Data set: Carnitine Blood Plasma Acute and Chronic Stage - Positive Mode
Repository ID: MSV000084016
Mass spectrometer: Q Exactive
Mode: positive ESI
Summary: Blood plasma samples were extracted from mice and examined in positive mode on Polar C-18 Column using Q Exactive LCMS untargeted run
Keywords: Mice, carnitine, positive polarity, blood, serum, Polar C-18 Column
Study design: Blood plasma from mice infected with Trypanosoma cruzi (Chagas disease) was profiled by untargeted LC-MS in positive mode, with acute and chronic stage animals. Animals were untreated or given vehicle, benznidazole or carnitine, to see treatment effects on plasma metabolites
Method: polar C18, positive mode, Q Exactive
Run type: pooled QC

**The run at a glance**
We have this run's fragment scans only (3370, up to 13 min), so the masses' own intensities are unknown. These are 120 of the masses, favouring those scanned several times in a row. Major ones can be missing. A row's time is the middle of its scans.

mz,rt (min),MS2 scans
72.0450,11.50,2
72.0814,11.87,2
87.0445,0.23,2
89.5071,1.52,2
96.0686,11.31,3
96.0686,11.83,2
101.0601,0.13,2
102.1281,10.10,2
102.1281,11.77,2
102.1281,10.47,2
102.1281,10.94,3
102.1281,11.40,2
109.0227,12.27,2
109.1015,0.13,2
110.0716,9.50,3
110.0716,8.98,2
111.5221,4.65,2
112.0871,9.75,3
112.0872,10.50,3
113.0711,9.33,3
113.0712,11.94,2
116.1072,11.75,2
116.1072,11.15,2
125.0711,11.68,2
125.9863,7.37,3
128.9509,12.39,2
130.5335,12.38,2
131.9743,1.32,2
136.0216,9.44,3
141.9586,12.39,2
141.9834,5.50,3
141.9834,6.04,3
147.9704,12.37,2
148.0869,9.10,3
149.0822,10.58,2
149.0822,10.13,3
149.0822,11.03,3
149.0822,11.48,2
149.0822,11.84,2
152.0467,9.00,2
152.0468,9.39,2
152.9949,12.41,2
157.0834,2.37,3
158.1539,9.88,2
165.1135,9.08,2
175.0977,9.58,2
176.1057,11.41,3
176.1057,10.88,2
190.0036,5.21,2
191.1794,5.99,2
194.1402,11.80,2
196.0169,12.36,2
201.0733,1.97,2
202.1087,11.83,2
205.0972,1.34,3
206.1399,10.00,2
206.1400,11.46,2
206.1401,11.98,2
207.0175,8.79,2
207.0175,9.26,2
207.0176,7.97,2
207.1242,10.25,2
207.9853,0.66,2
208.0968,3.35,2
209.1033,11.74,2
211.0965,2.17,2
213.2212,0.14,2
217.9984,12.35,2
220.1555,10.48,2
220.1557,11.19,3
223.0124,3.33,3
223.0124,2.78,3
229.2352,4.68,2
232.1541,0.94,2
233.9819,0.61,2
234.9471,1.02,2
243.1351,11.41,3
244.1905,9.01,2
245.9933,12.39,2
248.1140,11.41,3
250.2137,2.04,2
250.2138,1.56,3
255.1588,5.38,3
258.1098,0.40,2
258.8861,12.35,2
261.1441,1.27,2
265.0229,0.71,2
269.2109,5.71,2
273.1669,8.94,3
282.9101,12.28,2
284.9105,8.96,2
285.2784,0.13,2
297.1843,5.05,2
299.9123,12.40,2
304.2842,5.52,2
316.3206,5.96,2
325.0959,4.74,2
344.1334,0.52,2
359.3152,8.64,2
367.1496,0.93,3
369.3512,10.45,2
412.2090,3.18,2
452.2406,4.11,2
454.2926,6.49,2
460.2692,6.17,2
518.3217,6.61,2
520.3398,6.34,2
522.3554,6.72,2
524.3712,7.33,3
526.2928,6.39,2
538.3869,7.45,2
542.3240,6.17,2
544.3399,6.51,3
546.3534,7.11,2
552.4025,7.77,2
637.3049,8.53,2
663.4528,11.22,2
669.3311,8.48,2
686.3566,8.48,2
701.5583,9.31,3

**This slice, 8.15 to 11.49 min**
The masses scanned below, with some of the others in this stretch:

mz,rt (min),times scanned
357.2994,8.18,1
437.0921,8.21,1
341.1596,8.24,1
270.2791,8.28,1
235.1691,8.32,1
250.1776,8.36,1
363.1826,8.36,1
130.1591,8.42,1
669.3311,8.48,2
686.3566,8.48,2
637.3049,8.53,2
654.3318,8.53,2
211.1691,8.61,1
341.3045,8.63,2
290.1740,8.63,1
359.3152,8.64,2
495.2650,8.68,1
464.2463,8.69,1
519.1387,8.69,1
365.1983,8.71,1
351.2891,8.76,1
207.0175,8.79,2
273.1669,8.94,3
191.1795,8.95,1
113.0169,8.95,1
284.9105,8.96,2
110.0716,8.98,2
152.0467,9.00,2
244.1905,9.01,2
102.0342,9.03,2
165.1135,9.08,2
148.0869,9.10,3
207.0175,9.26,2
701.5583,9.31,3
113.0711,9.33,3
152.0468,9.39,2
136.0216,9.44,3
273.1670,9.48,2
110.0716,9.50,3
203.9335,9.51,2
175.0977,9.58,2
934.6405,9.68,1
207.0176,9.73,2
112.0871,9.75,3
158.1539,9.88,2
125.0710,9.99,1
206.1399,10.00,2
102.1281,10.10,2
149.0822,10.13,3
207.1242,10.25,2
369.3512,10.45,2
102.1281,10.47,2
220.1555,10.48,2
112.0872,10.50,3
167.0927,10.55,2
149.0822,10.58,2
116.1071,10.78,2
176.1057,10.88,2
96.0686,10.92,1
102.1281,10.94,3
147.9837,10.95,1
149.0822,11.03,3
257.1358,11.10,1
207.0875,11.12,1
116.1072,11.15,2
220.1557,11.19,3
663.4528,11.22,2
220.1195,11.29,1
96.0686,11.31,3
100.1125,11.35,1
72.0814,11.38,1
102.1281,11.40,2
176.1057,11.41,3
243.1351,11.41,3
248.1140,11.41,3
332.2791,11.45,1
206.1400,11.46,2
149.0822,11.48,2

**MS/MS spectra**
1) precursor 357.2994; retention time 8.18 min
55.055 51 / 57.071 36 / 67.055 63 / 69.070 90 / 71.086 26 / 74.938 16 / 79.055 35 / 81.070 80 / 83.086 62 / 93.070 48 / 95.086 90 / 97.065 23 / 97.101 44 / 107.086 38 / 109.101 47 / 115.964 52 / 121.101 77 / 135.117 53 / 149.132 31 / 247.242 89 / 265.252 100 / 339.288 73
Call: A weak lead: MG 18:1, C21H40O4, [M+H]+. (p = 0.50).
Peak formulas, by exact mass: 55.055 C4H7+; 57.071 C4H9+; 67.055 C5H7+; 69.070 C5H9+; 71.086 C5H11+; 79.055 C6H7+; 81.070 C6H9+; 83.086 C6H11+; 93.070 C7H9+; 95.086 C7H11+; 97.065 C6H9O+; 97.101 C7H13+; 107.086 C8H11+; 109.101 C8H13+; 121.101 C9H13+; 135.117 C10H15+; 149.132 C11H17+; 247.242 C18H31+; 265.252 C18H33O+ (C3H8O3 lost)

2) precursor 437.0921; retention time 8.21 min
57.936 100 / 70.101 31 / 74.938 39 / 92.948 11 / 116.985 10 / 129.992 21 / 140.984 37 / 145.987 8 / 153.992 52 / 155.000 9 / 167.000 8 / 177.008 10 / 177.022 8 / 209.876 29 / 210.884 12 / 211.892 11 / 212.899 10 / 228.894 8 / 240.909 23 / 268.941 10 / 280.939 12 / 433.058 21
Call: Reads as inorganic or metal-containing ion. (p = 0.80)

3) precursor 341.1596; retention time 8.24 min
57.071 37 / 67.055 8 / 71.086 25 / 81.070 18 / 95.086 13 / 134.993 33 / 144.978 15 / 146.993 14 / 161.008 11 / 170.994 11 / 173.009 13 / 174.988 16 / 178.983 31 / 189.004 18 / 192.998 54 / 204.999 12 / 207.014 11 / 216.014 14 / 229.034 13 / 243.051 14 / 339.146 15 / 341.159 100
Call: Fragments with one fitting formula: 173.009 C6H5O6+, 95.086 C7H11+, 81.070 C6H9+, 71.086 C5H11+, 67.055 C5H7+, 57.071 C4H9+.

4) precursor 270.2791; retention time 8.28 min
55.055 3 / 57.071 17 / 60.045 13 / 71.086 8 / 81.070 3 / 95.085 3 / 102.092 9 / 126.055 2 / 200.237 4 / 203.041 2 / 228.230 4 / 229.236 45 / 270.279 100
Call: C17H36NO+; most likely C17H35NO as [M+H]+. No structure assigned. (p = 0.90).
Peak formulas, by exact mass: 55.055 C4H7+; 57.071 C4H9+; 60.045 C2H6NO+; 71.086 C5H11+; 81.070 C6H9+; 95.085 C7H11+; 102.092 C5H12NO+; 270.279 C17H36NO+ precursor

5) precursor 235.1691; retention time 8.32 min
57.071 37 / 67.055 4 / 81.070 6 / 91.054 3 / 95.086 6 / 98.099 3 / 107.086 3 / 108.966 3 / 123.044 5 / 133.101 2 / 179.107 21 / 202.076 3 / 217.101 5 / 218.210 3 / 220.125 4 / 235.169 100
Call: Likely 3,5-Ditert-butyl-4-hydroxybenzaldehyde, CC(C)(C)c1cc(C=O)cc(C(C)(C)C)c1O (C15H22O2, [M+H]+). (p = 0.83).
Possible structures for C15H22O2 [M+H]+ (probability): 3,5-Ditert-butyl-4-hydroxybenzaldehyde, CC(C)(C)c1cc(C=O)cc(C(C)(C)C)c1O 83%; 3,5-Di-tert-butylsalicylaldehyde, CC(C)(C)c1cc(C=O)c(O)c(C(C)(C)C)c1 6%; none of these 11%
Peak formulas, by exact mass: 57.071 C4H9+ from *C(C)(C)C; 67.055 C5H7+; 81.070 C6H9+; 91.054 C7H7+ benzyl/tropylium; 95.086 C7H11+; 107.086 C8H11+; 123.044 C7H7O2+; 133.101 C10H13+; 179.107 C11H15O2+ from *c1cc(C=O)cc(C(C)(C)C)c1O; 235.169 C15H23O2+ precursor

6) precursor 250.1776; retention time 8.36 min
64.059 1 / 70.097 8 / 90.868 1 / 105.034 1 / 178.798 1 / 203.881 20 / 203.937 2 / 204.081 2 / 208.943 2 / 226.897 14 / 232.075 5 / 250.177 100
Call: Composition C13H25NNaO2+; not identified further. This ion alone may not settle the call.

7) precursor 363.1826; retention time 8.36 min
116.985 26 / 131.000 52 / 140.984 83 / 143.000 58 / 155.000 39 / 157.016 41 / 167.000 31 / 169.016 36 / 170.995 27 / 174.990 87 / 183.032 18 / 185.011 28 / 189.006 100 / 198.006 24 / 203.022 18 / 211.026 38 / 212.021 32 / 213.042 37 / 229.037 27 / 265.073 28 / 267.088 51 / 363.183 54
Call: Reads as metal adduct ion. (p = 0.59)

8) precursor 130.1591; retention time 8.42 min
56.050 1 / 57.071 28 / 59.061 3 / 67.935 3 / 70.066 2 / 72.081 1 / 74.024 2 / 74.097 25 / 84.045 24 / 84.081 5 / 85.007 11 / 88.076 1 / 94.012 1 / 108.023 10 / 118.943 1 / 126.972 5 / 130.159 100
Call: Composition C8H20N+; not identified further.

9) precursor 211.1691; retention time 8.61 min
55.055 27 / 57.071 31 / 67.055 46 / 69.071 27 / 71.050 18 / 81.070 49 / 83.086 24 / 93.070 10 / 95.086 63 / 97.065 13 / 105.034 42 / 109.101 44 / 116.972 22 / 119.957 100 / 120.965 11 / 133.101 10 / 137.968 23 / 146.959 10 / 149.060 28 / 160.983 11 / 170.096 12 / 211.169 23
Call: Composition C13H23O2+; not identified further. (p = 0.98).
Peak formulas, by exact mass: 55.055 C4H7+; 57.071 C4H9+; 67.055 C5H7+; 69.071 C5H9+; 71.050 C4H7O+; 81.070 C6H9+; 83.086 C6H11+; 93.070 C7H9+; 95.086 C7H11+; 97.065 C6H9O+; 109.101 C8H13+; 133.101 C10H13+; 211.169 C13H23O2+ precursor

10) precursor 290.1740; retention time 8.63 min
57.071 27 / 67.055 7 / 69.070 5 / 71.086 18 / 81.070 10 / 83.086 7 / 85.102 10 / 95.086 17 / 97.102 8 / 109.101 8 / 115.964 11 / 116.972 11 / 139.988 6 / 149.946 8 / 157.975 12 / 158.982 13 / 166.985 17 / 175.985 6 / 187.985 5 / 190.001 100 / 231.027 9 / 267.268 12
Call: Fragments with one fitting formula: 109.101 C8H13+, 97.102 C7H13+, 95.086 C7H11+, 85.102 C6H13+, 83.086 C6H11+, 81.070 C6H9+, 71.086 C5H11+, 69.070 C5H9+, 67.055 C5H7+, 57.071 C4H9+.

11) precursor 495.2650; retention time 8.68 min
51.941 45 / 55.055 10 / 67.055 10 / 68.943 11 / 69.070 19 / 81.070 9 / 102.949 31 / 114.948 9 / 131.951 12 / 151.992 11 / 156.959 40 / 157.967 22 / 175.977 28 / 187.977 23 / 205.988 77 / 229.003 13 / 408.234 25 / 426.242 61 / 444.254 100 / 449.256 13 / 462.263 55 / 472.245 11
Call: Fragments with one fitting formula: 81.070 C6H9+, 69.070 C5H9+, 67.055 C5H7+, 55.055 C4H7+.

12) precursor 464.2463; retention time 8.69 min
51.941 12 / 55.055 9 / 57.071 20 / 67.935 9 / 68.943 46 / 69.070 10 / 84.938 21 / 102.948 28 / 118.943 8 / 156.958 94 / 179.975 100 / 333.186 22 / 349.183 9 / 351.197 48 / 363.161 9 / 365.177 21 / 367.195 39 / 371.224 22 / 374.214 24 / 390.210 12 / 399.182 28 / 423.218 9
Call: Fragments with one fitting formula: 69.070 C5H9+, 57.071 C4H9+, 55.055 C4H7+.

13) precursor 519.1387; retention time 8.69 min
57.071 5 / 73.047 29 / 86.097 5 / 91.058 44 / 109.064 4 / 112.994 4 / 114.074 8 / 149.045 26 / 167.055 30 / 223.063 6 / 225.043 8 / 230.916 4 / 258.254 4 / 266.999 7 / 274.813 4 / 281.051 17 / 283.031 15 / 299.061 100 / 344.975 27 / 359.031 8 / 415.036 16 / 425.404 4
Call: Fragments with one fitting formula: 86.097 C5H12N+, 57.071 C4H9+.

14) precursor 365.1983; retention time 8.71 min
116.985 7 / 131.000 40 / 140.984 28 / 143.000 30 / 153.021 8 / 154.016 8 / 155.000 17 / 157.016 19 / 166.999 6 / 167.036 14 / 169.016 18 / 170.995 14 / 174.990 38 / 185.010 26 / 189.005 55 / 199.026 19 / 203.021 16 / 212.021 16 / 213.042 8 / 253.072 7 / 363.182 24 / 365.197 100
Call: Reads as metal adduct ion. (p = 0.74)

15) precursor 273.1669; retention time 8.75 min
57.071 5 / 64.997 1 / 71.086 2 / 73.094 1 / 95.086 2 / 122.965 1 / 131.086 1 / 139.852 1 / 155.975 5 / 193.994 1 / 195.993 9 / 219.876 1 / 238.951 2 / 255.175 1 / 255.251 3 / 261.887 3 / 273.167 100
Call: Fragments with one fitting formula: 131.086 C10H11+, 95.086 C7H11+, 71.086 C5H11+, 57.071 C4H9+.

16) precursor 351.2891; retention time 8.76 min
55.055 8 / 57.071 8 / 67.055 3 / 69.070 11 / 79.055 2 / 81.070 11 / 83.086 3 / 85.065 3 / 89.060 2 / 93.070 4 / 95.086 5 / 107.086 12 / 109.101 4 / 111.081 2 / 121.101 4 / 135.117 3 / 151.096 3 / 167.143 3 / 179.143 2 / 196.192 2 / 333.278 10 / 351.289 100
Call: Tentatively 3,4-Dimethyl-5-pentyl-2-furanundecanoic acid, CCCCCc1oc(CCCCCCCCCCC(=O)O)c(C)c1C or a related isomer (C22H38O3, [M+H]+). (p = 0.60).
Peak formulas, by exact mass: 55.055 C4H7+; 57.071 C4H9+; 67.055 C5H7+; 69.070 C5H9+; 79.055 C6H7+; 81.070 C6H9+; 83.086 C6H11+; 85.065 C5H9O+; 93.070 C7H9+; 95.086 C7H11+; 107.086 C8H11+; 109.101 C8H13+; 111.081 C7H11O+; 121.101 C9H13+; 135.117 C10H15+; 167.143 C11H19O+; 179.143 C12H19O+; 351.289 C22H39O3+ precursor

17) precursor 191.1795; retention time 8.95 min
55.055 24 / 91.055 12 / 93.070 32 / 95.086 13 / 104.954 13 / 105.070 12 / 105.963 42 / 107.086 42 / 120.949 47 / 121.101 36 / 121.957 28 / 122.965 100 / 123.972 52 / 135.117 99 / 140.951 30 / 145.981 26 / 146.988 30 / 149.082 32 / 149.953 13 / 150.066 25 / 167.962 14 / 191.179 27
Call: Ion formula probably C14H23+. Much of the strong signal is not assigned to this ion.

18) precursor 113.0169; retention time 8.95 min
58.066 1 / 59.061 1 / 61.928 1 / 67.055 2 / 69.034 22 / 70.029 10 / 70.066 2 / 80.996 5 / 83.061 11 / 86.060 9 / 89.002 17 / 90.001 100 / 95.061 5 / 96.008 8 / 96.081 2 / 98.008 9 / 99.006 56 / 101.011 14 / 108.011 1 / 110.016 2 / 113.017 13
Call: Unknown.

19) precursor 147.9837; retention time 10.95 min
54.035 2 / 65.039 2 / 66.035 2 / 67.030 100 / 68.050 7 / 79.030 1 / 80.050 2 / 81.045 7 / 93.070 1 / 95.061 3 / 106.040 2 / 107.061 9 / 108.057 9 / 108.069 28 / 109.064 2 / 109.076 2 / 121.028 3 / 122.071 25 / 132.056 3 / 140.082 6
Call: Not annotated.

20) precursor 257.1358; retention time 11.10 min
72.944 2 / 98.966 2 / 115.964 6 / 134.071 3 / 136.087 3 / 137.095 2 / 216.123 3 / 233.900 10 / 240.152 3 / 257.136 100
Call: Fragments with one fitting formula: 136.087 C7H10N3+, 134.071 C7H8N3+.

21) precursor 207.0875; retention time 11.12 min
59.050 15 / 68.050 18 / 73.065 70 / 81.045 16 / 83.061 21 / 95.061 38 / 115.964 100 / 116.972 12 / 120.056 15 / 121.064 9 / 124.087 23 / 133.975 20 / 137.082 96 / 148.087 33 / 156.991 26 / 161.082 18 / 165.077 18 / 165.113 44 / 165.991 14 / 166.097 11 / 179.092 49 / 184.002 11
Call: Ion formula probably C9H11N4O2+. The call may need more than this one scan. (p = 0.67).
Peak formulas, by exact mass: 59.050 C3H7O+; 68.050 C4H6N+; 81.045 C4H5N2+; 83.061 C4H7N2+; 95.061 C5H7N2+; 120.056 C6H6N3+ (C3H5NO2 lost); 124.087 C6H10N3+ (C3HNO2 lost); 137.082 C6H9N4+ (C3H2O2 lost); 148.087 C8H10N3+ (CHNO2 lost); 161.082 C8H9N4+ (CH2O2 lost); 165.077 C7H9N4O+ (C2H2O lost); 179.092 C8H11N4O+ (CO lost)

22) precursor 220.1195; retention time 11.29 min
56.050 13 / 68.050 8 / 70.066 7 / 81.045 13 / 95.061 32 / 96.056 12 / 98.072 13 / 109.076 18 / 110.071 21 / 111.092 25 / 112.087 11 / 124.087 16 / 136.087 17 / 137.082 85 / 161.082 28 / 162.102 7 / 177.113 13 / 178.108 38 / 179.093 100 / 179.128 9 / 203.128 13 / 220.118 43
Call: Ion formula probably C10H14N5O+. (p = 0.64).
Peak formulas, by exact mass: 56.050 C3H6N+; 68.050 C4H6N+; 70.066 C4H8N+; 81.045 C4H5N2+; 95.061 C5H7N2+; 96.056 C4H6N3+; 98.072 C4H8N3+; 109.076 C6H9N2+; 110.071 C5H8N3+; 111.092 C6H11N2+; 112.087 C5H10N3+; 124.087 C6H10N3+ (C4H4N2O lost); 136.087 C7H10N3+ (C3H4N2O lost); 137.082 C6H9N4+ (C4H5NO lost); 161.082 C8H9N4+ (C2H5NO lost); 162.102 C9H12N3+ (CH2N2O lost); 178.108 C8H12N5+ (C2H2O lost); 179.093 C8H11N4O+ (C2H3N lost); 220.118 C10H14N5O+ precursor

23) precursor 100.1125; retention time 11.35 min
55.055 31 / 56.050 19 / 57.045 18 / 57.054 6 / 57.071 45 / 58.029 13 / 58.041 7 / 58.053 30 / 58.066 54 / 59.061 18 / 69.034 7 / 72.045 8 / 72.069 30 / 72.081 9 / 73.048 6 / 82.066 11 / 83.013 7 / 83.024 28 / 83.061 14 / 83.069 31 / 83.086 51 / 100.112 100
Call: C6H14N+; most likely C6H13N as [M+H]+. No structure assigned.

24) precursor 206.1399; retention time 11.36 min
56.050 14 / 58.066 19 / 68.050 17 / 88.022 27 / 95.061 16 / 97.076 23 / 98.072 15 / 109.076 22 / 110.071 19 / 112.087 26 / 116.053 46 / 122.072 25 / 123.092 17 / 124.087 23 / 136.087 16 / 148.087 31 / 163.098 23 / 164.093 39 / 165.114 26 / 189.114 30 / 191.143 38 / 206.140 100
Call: Ion formula probably C10H16N5+. A better scan would help confirm this. (p = 0.86).
Peak formulas, by exact mass: 56.050 C3H6N+; 58.066 C3H8N+; 68.050 C4H6N+; 95.061 C5H7N2+; 97.076 C5H9N2+; 98.072 C4H8N3+; 109.076 C6H9N2+ (C4H7N3 lost); 110.071 C5H8N3+ (C5H8N2 lost); 112.087 C5H10N3+ (C5H6N2 lost); 122.072 C6H8N3+ (C4H8N2 lost); 123.092 C7H11N2+ (C3H5N3 lost); 124.087 C6H10N3+ (C4H6N2 lost); 136.087 C7H10N3+ (C3H6N2 lost); 148.087 C8H10N3+ (C2H6N2 lost); 163.098 C8H11N4+ (C2H5N lost); 164.093 C7H10N5+ (C3H6 lost); 165.114 C8H13N4+ (C2H3N lost); 189.114 C10H13N4+ (NH3 lost); 206.140 C10H16N5+ precursor

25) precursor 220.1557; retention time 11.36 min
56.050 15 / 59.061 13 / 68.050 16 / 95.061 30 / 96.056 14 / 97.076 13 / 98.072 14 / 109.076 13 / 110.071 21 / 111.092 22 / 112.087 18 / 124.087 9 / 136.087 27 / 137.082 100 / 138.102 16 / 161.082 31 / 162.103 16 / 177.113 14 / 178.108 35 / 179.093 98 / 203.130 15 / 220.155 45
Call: Ion formula probably C11H18N5+. (p = 0.52).
Peak formulas, by exact mass: 56.050 C3H6N+; 59.061 C2H7N2+; 68.050 C4H6N+; 95.061 C5H7N2+; 96.056 C4H6N3+; 97.076 C5H9N2+; 98.072 C4H8N3+; 109.076 C6H9N2+; 110.071 C5H8N3+; 111.092 C6H11N2+; 112.087 C5H10N3+; 124.087 C6H10N3+ (C5H8N2 lost); 136.087 C7H10N3+ (C4H8N2 lost); 137.082 C6H9N4+ (C5H9N lost); 138.102 C7H12N3+ (C4H6N2 lost); 161.082 C8H9N4+ (C3H9N lost); 162.103 C9H12N3+ (C2H6N2 lost); 178.108 C8H12N5+ (C3H6 lost); 203.130 C11H15N4+ (NH3 lost); 220.155 C11H18N5+ precursor

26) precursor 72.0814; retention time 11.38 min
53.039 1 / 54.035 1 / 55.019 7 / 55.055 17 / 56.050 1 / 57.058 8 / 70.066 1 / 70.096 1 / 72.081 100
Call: C4H10N+; most likely C4H9N as [M+H]+. No structure assigned. (p = 0.89).
Possible structures for C4H9N [M+H]+ (probability): Pyrrolidine, C1CCNC1 43%; 3-Buten-1-amine, C=CCCN 8%; cyclopropyl(methanidyl)azanium, [CH2-][NH2+]C1CC1 3%; none of these 46%
Peak formulas, by exact mass: 55.055 C4H7+ (NH3 lost); 56.050 C3H6N+ (CH4 lost); 72.081 C4H10N+ precursor

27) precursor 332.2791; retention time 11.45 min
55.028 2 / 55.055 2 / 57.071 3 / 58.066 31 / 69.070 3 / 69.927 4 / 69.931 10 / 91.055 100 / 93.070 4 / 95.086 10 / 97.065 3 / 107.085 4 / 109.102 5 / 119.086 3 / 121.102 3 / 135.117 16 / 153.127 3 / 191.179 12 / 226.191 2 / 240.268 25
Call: Ion formula probably C18H38NO4+. The call may need more than this one scan. (p = 0.60).
Peak formulas, by exact mass: 91.055 C7H7+; 93.070 C7H9+; 95.086 C7H11+; 109.102 C8H13+; 135.117 C10H15+; 240.268 C16H34N+ (C2H4O4 lost)

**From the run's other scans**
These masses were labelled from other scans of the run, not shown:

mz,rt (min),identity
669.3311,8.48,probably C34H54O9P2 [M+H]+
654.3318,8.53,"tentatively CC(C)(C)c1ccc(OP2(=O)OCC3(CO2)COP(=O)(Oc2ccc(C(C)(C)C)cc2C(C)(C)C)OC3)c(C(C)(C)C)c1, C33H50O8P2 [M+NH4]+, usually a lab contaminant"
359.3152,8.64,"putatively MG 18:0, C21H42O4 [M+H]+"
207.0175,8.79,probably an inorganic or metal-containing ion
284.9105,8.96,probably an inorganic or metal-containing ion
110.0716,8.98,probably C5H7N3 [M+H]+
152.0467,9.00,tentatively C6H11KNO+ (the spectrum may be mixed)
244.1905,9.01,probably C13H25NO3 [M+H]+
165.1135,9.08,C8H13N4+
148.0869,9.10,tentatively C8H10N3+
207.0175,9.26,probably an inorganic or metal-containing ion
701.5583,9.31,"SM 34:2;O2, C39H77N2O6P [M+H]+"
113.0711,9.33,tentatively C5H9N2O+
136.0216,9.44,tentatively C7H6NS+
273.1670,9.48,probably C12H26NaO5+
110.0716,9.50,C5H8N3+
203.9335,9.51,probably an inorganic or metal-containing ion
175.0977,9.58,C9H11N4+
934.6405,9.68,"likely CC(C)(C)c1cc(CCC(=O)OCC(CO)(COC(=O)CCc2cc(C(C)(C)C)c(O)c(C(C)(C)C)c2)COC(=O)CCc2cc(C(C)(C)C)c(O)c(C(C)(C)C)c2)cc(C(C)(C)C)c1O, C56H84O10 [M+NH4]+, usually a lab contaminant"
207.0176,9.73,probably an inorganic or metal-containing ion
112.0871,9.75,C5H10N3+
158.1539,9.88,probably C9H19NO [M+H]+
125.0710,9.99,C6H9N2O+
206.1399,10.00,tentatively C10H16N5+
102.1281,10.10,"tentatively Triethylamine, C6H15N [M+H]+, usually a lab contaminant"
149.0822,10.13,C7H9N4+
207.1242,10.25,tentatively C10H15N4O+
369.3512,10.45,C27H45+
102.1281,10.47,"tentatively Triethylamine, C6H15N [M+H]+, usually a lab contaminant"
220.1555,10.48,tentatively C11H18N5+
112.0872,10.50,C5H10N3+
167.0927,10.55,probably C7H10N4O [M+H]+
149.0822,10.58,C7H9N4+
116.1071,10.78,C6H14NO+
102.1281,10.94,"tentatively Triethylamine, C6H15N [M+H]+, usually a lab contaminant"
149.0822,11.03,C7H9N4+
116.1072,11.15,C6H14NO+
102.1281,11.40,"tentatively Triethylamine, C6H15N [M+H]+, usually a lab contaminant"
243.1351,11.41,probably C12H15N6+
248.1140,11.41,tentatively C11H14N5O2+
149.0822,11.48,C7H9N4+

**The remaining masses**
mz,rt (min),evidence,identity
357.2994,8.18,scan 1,"tentatively MG 18:1, C21H40O4 [M+H]+"
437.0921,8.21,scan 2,probably an inorganic or metal-containing ion
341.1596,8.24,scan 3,unknown
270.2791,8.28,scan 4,probably C17H35NO [M+H]+
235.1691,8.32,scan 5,"likely 3,5-Ditert-butyl-4-hydroxybenzaldehyde, C15H22O2 [M+H]+, usually a lab contaminant"
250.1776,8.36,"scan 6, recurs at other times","probably C13H25NNaO2+ (perhaps background, or a peak's tail)"
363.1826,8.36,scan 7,probably a metal adduct ion
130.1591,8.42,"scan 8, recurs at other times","probably C8H20N+ (perhaps background, or a peak's tail)"
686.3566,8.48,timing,probably [M+NH4]+ of the molecule that gives 669.3311 (C34H54O9P2)
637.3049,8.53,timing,"probably [M+H]+ of the molecule that gives 654.3318 (C33H50O8P2), usually a lab contaminant"
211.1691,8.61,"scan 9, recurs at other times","C13H23O2+ (perhaps background, or a peak's tail)"
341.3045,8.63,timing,probably [M+H-H2O]+ of the molecule that gives 359.3152 (putatively MG 18:0)
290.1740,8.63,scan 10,unknown
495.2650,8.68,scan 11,unknown
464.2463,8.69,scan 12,unknown
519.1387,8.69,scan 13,unknown
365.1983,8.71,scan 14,probably a metal adduct ion
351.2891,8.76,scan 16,"tentatively 3,4-Dimethyl-5-pentyl-2-furanundecanoic acid or an isomer, C22H38O3 [M+H]+"
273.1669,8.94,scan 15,unknown
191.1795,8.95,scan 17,tentatively C14H23+ (the spectrum may be mixed)
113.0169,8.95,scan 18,unknown
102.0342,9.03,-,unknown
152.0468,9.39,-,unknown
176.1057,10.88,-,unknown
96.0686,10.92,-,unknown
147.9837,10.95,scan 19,unknown
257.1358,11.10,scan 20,unknown
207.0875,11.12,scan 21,tentatively C9H11N4O2+
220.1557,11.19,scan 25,tentatively C11H18N5+
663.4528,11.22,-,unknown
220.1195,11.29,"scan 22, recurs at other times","tentatively C10H14N5O+ (perhaps background, or a peak's tail)"
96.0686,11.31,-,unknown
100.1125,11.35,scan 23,probably C6H13N [M+H]+
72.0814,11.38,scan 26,probably C4H9N [M+H]+
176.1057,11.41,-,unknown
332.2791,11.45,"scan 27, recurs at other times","tentatively C18H38NO4+ (perhaps background, or a peak's tail)"
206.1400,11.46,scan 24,tentatively C10H16N5+

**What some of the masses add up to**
- At 8.48 min, 2 masses probably come from one molecule, C34H54O9P2: 669.3311 [M+H]+ and 686.3566 [M+NH4]+.
- At 8.53 min, 2 masses probably come from one molecule, tentatively CC(C)(C)c1ccc(OP2(=O)OCC3(CO2)COP(=O)(Oc2ccc(C(C)(C)C)cc2C(C)(C)C)OC3)c(C(C)(C)C)c1 (C33H50O8P2), usually a lab contaminant: 654.3318 [M+NH4]+ and 637.3049 [M+H]+.
- At 8.64 min, 2 masses probably come from one molecule, putatively MG 18:0 (C21H42O4): 359.3152 [M+H]+ and 341.3045 [M+H-H2O]+.